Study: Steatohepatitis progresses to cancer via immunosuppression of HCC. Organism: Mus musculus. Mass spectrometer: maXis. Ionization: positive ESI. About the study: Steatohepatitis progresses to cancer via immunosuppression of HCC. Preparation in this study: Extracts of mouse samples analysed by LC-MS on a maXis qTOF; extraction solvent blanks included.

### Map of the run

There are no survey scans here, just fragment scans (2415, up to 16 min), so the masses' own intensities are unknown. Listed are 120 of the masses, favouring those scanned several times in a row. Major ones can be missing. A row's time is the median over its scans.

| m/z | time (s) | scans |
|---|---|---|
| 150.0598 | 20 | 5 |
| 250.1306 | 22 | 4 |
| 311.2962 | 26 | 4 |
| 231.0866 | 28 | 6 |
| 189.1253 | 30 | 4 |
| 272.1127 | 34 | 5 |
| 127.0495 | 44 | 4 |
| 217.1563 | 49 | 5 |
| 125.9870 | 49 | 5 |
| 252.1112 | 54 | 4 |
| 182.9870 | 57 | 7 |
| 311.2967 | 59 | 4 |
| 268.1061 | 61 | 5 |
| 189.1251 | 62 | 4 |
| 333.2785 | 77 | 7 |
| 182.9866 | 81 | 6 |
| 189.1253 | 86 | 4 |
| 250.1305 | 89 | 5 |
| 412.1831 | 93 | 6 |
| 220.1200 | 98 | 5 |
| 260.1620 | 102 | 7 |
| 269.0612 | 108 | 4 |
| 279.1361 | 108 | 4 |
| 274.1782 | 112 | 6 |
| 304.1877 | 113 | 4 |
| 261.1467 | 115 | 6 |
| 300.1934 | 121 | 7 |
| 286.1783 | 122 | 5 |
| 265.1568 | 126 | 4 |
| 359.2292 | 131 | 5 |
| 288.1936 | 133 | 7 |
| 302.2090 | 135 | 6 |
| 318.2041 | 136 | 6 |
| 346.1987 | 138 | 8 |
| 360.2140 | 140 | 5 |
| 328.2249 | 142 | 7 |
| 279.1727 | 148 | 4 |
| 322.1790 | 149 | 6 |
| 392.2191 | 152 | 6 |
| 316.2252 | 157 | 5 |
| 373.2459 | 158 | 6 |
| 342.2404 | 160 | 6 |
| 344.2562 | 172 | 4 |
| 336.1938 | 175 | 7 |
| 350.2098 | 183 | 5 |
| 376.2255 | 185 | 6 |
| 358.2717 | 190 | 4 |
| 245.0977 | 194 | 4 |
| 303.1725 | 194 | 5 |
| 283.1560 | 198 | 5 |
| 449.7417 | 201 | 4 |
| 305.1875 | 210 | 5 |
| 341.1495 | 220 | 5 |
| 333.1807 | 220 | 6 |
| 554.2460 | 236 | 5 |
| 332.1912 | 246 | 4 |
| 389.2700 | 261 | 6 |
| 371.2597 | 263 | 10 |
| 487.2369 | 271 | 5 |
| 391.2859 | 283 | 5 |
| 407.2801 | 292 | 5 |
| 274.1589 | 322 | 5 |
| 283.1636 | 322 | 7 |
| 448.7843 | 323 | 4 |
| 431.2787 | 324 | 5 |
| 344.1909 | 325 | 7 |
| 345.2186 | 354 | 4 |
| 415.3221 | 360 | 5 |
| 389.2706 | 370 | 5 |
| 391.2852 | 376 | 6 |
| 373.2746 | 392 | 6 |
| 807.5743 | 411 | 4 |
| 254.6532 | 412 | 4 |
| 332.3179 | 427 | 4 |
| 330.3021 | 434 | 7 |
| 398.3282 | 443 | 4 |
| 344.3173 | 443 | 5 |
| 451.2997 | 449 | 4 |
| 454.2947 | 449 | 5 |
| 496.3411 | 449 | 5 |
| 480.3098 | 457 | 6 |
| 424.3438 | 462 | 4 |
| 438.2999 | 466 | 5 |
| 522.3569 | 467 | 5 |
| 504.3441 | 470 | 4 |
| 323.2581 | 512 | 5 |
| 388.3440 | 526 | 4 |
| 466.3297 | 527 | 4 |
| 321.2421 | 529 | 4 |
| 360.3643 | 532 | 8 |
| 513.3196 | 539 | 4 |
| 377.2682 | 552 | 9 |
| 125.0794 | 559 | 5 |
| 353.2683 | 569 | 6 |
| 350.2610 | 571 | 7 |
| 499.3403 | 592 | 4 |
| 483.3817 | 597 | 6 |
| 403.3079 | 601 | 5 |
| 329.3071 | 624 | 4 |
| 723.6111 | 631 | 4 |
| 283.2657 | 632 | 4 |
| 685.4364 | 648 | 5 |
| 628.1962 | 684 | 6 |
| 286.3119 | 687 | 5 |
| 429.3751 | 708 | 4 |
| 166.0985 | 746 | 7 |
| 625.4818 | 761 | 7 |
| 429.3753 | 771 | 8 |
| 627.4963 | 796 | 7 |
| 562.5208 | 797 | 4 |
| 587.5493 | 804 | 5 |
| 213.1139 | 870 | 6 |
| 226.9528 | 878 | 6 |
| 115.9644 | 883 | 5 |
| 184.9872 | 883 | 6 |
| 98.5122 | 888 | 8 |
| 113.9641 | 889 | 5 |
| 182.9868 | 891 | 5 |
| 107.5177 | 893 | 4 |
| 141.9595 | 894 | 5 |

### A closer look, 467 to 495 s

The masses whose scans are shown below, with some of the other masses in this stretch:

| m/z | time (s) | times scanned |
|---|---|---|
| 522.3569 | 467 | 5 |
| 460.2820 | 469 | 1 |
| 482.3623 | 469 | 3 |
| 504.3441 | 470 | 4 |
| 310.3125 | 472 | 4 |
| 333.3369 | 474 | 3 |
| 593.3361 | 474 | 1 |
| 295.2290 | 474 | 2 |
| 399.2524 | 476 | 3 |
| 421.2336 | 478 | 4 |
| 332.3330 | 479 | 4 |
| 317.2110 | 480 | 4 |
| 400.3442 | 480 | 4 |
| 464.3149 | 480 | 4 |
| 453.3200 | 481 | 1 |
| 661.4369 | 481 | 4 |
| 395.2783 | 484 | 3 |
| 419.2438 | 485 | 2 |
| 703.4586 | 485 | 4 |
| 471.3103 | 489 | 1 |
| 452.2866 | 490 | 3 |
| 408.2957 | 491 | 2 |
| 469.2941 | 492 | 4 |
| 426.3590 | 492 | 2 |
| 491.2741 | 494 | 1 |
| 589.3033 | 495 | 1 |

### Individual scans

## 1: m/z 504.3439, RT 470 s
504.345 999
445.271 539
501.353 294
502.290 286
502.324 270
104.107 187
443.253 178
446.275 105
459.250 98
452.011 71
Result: Composition C24H52NNaO6P+; not identified further. A better scan would help confirm this.

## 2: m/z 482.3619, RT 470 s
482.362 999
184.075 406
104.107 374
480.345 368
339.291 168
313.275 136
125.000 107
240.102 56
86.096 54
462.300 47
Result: Likely the lipid LPC O-16:0 (C24H52NO6P, [M+H]+).

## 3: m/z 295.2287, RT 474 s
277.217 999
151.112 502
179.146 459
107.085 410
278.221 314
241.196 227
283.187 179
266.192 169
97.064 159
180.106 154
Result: Best ion formula, uncertain: C18H31O3+. Some main peaks are unassigned, so the spectrum may be mixed.

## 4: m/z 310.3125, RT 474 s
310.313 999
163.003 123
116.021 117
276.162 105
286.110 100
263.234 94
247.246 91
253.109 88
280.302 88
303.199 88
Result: Best ion formula, uncertain: C20H40NO+. A better scan would help confirm this.

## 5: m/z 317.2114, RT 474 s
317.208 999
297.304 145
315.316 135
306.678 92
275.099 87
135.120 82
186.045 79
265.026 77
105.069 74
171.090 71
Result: Best ion formula, uncertain: C20H29O3+. A better scan would help confirm this.

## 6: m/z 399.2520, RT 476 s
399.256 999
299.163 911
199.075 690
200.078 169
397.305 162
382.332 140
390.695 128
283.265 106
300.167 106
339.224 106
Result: Not annotated.

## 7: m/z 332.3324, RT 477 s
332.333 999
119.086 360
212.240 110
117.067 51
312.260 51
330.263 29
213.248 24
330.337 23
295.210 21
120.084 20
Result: [M]+ of C23H42N; a weak lead is dodecyl-[(4-ethylphenyl)methyl]-dimethylazanium, CCCCCCCCCCCC[N+](C)(C)Cc1ccc(CC)cc1 or something close to it. Confidence 0.66. Class: Benzene and substituted derivatives. A better scan would help confirm this.
Peak formulas, by exact mass:
  332.333 = precursor
  119.086 = C9H11+

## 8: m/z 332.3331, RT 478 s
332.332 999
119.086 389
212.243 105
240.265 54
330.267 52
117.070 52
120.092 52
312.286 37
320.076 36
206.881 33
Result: [M]+ of C23H42N; a weak lead is dodecyl-[(4-ethylphenyl)methyl]-dimethylazanium, CCCCCCCCCCCC[N+](C)(C)Cc1ccc(CC)cc1 or something close to it. Confidence 0.67. Class: Benzene and substituted derivatives. A better scan would help confirm this.
Peak formulas, by exact mass:
  119.086 = C9H11+
  117.070 = C9H9+

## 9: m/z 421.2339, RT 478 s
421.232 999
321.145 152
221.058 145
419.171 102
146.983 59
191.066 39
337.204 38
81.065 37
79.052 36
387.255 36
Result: Tentatively Tri(butoxyethyl)phosphate, CCCCOCCOP(=O)(OCCOCCCC)OCCOCCCC (C18H39O7P, [M+Na]+).

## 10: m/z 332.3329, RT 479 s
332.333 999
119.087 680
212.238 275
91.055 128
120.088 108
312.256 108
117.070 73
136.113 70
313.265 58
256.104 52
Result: [M]+ of C23H42N; a weak lead is dodecyl-[(4-ethylphenyl)methyl]-dimethylazanium, CCCCCCCCCCCC[N+](C)(C)Cc1ccc(CC)cc1 or something close to it. Confidence 0.63. Class: Benzene and substituted derivatives.
Peak formulas, by exact mass:
  332.333 = precursor
  212.238 = C14H30N+
  136.113 = C9H14N+
  119.087 = C9H11+
  117.070 = C9H9+
  91.055 = C7H7+

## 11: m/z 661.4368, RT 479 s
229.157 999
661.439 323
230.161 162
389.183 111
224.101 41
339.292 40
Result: Best ion formula, uncertain: C36H61N4O5S+. A better scan would help confirm this. Confidence 0.73.
Peak formulas, by exact mass:
  661.439 = precursor
  229.157 = C16H21O+
  224.101 = C10H14N3O3+

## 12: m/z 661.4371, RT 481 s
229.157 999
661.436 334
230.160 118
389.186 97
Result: Best ion formula, uncertain: C36H61N4O5S+. A better scan would help confirm this. Confidence 0.68.

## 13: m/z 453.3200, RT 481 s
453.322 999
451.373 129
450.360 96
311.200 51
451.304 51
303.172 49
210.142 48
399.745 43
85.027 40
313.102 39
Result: Not annotated.

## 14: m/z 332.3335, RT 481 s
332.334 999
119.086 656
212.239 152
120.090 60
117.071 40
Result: [M]+ of C23H42N; probably dodecyl-[(4-ethylphenyl)methyl]-dimethylazanium, CCCCCCCCCCCC[N+](C)(C)Cc1ccc(CC)cc1 or a near isomer. Confidence 0.71. Class: Benzene and substituted derivatives.
Peak formulas, by exact mass:
  332.334 = precursor
  212.239 = C14H30N+
  119.086 = C9H11+
  117.071 = C9H9+

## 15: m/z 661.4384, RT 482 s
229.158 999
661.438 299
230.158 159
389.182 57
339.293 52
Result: Best ion formula, uncertain: C36H61N4O5S+. A better scan would help confirm this. Confidence 0.71.
Peak formulas, by exact mass:
  661.438 = precursor
  230.158 = C12H24NOS+
  229.158 = C16H21O+

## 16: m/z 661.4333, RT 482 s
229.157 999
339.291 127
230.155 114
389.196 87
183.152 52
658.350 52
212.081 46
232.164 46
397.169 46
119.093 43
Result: Best ion formula, uncertain: C36H61N4O5S+. A better scan would help confirm this. Confidence 0.75.
Peak formulas, by exact mass:
  339.291 = C21H39O3+
  232.164 = C10H22N3O3+
  229.157 = C16H21O+
  212.081 = C12H10N3O+

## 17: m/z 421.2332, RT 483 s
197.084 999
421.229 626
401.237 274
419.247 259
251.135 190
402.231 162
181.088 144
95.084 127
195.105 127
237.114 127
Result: Best ion formula, uncertain: C18H39NaO7P+. A better scan would help confirm this. Some main peaks are unassigned, so the spectrum may be mixed.

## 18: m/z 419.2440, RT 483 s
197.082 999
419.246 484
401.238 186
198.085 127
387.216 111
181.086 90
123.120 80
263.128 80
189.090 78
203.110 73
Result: Composition C24H35O6+; not identified further. A better scan would help confirm this. Confidence 0.96.
Candidates for C24H34O6 [M+H]+, with the chance of each:
  Mexrenoic acid, COC(=O)C1CC2=CC(=O)CCC2(C)C2CCC3(C)C(CCC3(O)CCC(=O)O)C12 (0.22)
  CJ-13, COc1cc(OC)c2c(c1)C(CCCCCCC1CCC3(CCC(C)O3)O1)OC2=O (0.06)
  not listed (0.72)
Peak formulas, by exact mass:
  419.246 = precursor
  387.216 = C23H31O5+ loss of CH4O
  263.128 = C15H19O4+
  197.082 = C10H13O4+
  189.090 = C12H13O2+
  181.086 = C10H13O3+

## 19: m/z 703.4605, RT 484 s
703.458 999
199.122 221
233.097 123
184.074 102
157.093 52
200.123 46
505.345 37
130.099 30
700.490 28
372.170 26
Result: No annotation.

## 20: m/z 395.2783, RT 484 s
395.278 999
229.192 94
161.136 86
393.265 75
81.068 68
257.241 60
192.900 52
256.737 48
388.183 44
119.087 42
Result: Best ion formula, uncertain: C23H39O5+.

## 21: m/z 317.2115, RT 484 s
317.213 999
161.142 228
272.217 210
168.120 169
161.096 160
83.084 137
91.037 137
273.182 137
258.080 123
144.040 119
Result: Best ion formula, uncertain: C20H29O3+. A better scan would help confirm this. Some main peaks are unassigned, so the spectrum may be mixed.

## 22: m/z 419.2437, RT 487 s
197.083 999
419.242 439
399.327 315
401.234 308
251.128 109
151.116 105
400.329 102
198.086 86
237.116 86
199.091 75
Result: Composition C24H35O6+; not identified further. A better scan would help confirm this. Some main peaks are unassigned, so the spectrum may be mixed.

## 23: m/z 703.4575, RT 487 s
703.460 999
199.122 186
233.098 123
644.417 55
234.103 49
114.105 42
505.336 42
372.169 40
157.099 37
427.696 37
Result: Not annotated.

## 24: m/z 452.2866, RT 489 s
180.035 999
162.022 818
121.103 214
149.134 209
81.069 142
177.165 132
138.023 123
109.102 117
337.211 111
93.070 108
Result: Best ion formula, uncertain: C25H42NO4S+. Confidence 0.76.
Candidates for C25H41NO4S [M+H]+, with the chance of each:
  CC(=O)NC(CS(=O)CC=C(C)CCC=C(C)CCC=C(C)CCC=C(C)C)C(=O)O (0.54)
  not listed (0.46)
Peak formulas, by exact mass:
  177.165 = C13H21+
  162.022 = C5H8NO3S+
  149.134 = C11H17+
  138.023 = C3H8NO3S+
  121.103 = C9H13+
  109.102 = C8H13+
  93.070 = C7H9+
  81.069 = C6H9+

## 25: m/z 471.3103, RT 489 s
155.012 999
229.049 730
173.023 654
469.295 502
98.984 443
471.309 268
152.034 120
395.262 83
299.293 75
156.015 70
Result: Composition C22H48O8P+; not identified further.

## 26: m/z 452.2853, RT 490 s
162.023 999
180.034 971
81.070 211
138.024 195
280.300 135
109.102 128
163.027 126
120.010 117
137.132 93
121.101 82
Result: Tentatively CC(=O)NC(CS(=O)CC=C(C)CCC=C(C)CCC=C(C)CCC=C(C)C)C(=O)O (C25H41NO4S, [M+H]+). Confidence 0.53.
Candidates for C25H41NO4S [M+H]+, with the chance of each:
  CC(=O)NC(CS(=O)CC=C(C)CCC=C(C)CCC=C(C)CCC=C(C)C)C(=O)O (0.53)
  not listed (0.47)
Peak formulas, by exact mass:
  280.300 = C19H38N+
  180.034 = C5H10NO4S+
  162.023 = C5H8NO3S+
  137.132 = C10H17+
  121.101 = C9H13+
  120.010 = C3H6NO2S+
  109.102 = C8H13+
  81.070 = C6H9+

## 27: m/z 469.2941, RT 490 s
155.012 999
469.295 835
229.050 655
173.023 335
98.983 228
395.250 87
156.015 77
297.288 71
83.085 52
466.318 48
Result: Composition C22H46O8P+; not identified further.

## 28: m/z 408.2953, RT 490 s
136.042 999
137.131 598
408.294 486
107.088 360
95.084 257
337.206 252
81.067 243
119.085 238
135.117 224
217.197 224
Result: Ion C24H42NO2S+, likely [M+H]+ of C24H41NO2S; structure open. Confidence 0.87. Class: Prenol lipids. A better scan would help confirm this.
Candidates for C24H41NO2S [M+H]+, with the chance of each:
  COC(=O)C(N)CSCC=C(C)CCC=C(C)CCC=C(C)CCC=C(C)C (0.26)
  COC(=O)C(CS)NCC=C(C)CCC=C(C)CCC=C(C)CCC=C(C)C (0.04)
  COC(=O)C(N)CSC(C=C(C)CCC=C(C)C)CC=C(C)CCC=C(C)C (0.03)
  not listed (0.67)
Peak formulas, by exact mass:
  408.294 = precursor
  137.131 = C10H17+
  136.042 = C4H10NO2S+
  135.117 = C10H15+
  119.085 = C9H11+
  95.084 = C7H11+

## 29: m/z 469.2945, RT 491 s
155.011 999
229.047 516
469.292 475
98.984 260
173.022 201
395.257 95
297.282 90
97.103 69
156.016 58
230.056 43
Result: Composition C22H46O8P+; not identified further.

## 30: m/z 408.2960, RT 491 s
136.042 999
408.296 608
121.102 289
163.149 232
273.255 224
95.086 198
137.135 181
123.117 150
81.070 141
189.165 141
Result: Ion C24H42NO2S+, likely [M+H]+ of C24H41NO2S; structure open. Confidence 0.83. Class: Prenol lipids. A better scan would help confirm this.
Candidates for C24H41NO2S [M+H]+, with the chance of each:
  COC(=O)C(N)CSCC=C(C)CCC=C(C)CCC=C(C)CCC=C(C)C (0.30)
  COC(=O)C(CS)NCC=C(C)CCC=C(C)CCC=C(C)CCC=C(C)C (0.03)
  COC(=O)C(N)CSC(C=C(C)CCC=C(C)C)CC=C(C)CCC=C(C)C (0.03)
  not listed (0.64)
Peak formulas, by exact mass:
  408.296 = precursor
  273.255 = C20H33+
  163.149 = C12H19+
  136.042 = C4H10NO2S+
  123.117 = C9H15+
  121.102 = C9H13+
  95.086 = C7H11+
  81.070 = C6H9+

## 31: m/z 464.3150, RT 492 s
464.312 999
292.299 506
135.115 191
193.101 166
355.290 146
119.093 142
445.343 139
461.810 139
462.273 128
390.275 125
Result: Best ion formula, uncertain: C23H47NO6P+. A better scan would help confirm this.

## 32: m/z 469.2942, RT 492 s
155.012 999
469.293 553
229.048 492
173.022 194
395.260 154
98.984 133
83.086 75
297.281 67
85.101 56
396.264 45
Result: Composition C22H46O8P+; not identified further.

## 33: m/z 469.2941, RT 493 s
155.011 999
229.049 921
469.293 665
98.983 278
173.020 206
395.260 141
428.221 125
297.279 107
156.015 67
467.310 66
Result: Likely the lipid LPG O-16:1 (C22H45O8P, [M+H]+). Confidence 0.89.
Peak formulas, by exact mass:
  469.293 = precursor
  297.279 = C19H37O2+
  173.020 = C3H10O6P+
  98.983 = H4O4P+

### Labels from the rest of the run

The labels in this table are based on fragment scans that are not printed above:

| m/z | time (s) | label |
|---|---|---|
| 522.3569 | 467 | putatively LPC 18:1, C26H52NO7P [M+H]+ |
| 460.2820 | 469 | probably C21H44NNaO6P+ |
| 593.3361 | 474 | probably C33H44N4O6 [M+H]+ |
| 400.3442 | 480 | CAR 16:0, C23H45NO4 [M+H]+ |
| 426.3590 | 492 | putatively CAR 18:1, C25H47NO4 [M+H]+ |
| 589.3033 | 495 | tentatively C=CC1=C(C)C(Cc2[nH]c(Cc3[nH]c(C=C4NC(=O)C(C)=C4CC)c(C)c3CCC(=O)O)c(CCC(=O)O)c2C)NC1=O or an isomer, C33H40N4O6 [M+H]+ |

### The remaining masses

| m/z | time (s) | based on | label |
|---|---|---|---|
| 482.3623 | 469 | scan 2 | likely LPC O-16:0, C24H52NO6P [M+H]+ |
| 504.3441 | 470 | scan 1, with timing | probably [M+Na]+ of the molecule that gives 482.3623 (likely LPC O-16:0) |
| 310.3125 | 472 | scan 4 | tentatively C20H40NO+ |
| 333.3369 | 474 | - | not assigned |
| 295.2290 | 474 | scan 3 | tentatively C18H31O3+ (the spectrum may be mixed) |
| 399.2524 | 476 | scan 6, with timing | probably [M+H]+ of the molecule that gives 421.2336 (tentatively Tri(butoxyethyl)phosphate), usually a lab contaminant |
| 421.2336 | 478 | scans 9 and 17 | tentatively Tri(butoxyethyl)phosphate, C18H39O7P [M+Na]+, usually a lab contaminant |
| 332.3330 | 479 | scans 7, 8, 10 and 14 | likely dodecyl-[(4-ethylphenyl)methyl]-dimethylazanium or an isomer, C23H42N [M]+, usually a lab contaminant |
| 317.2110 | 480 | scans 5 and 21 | tentatively C20H29O3+ |
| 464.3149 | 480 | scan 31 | tentatively C23H47NO6P+ |
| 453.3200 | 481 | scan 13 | not assigned |
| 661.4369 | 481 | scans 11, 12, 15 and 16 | tentatively C36H61N4O5S+ |
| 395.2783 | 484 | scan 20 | tentatively C23H39O5+ |
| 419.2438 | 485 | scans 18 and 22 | probably C24H35O6+ |
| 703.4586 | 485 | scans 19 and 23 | not assigned |
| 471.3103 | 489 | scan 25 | probably C22H48O8P+ |
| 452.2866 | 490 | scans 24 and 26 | tentatively CC(=O)NC(CS(=O)CC=C(C)CCC=C(C)CCC=C(C)CCC=C(C)C)C(=O)O, C25H41NO4S [M+H]+ |
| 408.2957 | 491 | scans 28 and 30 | probably C24H41NO2S [M+H]+ |
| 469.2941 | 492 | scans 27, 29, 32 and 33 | likely LPG O-16:1, C22H45O8P [M+H]+ |
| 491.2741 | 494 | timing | probably [M+Na]+ of the molecule that gives 469.2941 (likely LPG O-16:1) |

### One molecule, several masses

- At 469 s, 2 masses probably come from one molecule, likely LPC O-16:0 (C24H52NO6P): 482.3623 [M+H]+ and 504.3441 [M+Na]+.
- At 478 s, 2 masses probably come from one molecule, tentatively Tri(butoxyethyl)phosphate (C18H39O7P), usually a lab contaminant: 421.2336 [M+Na]+ and 399.2524 [M+H]+.
- At 492 s, 2 masses probably come from one molecule, likely LPG O-16:1 (C22H45O8P): 469.2941 [M+H]+ and 491.2741 [M+Na]+.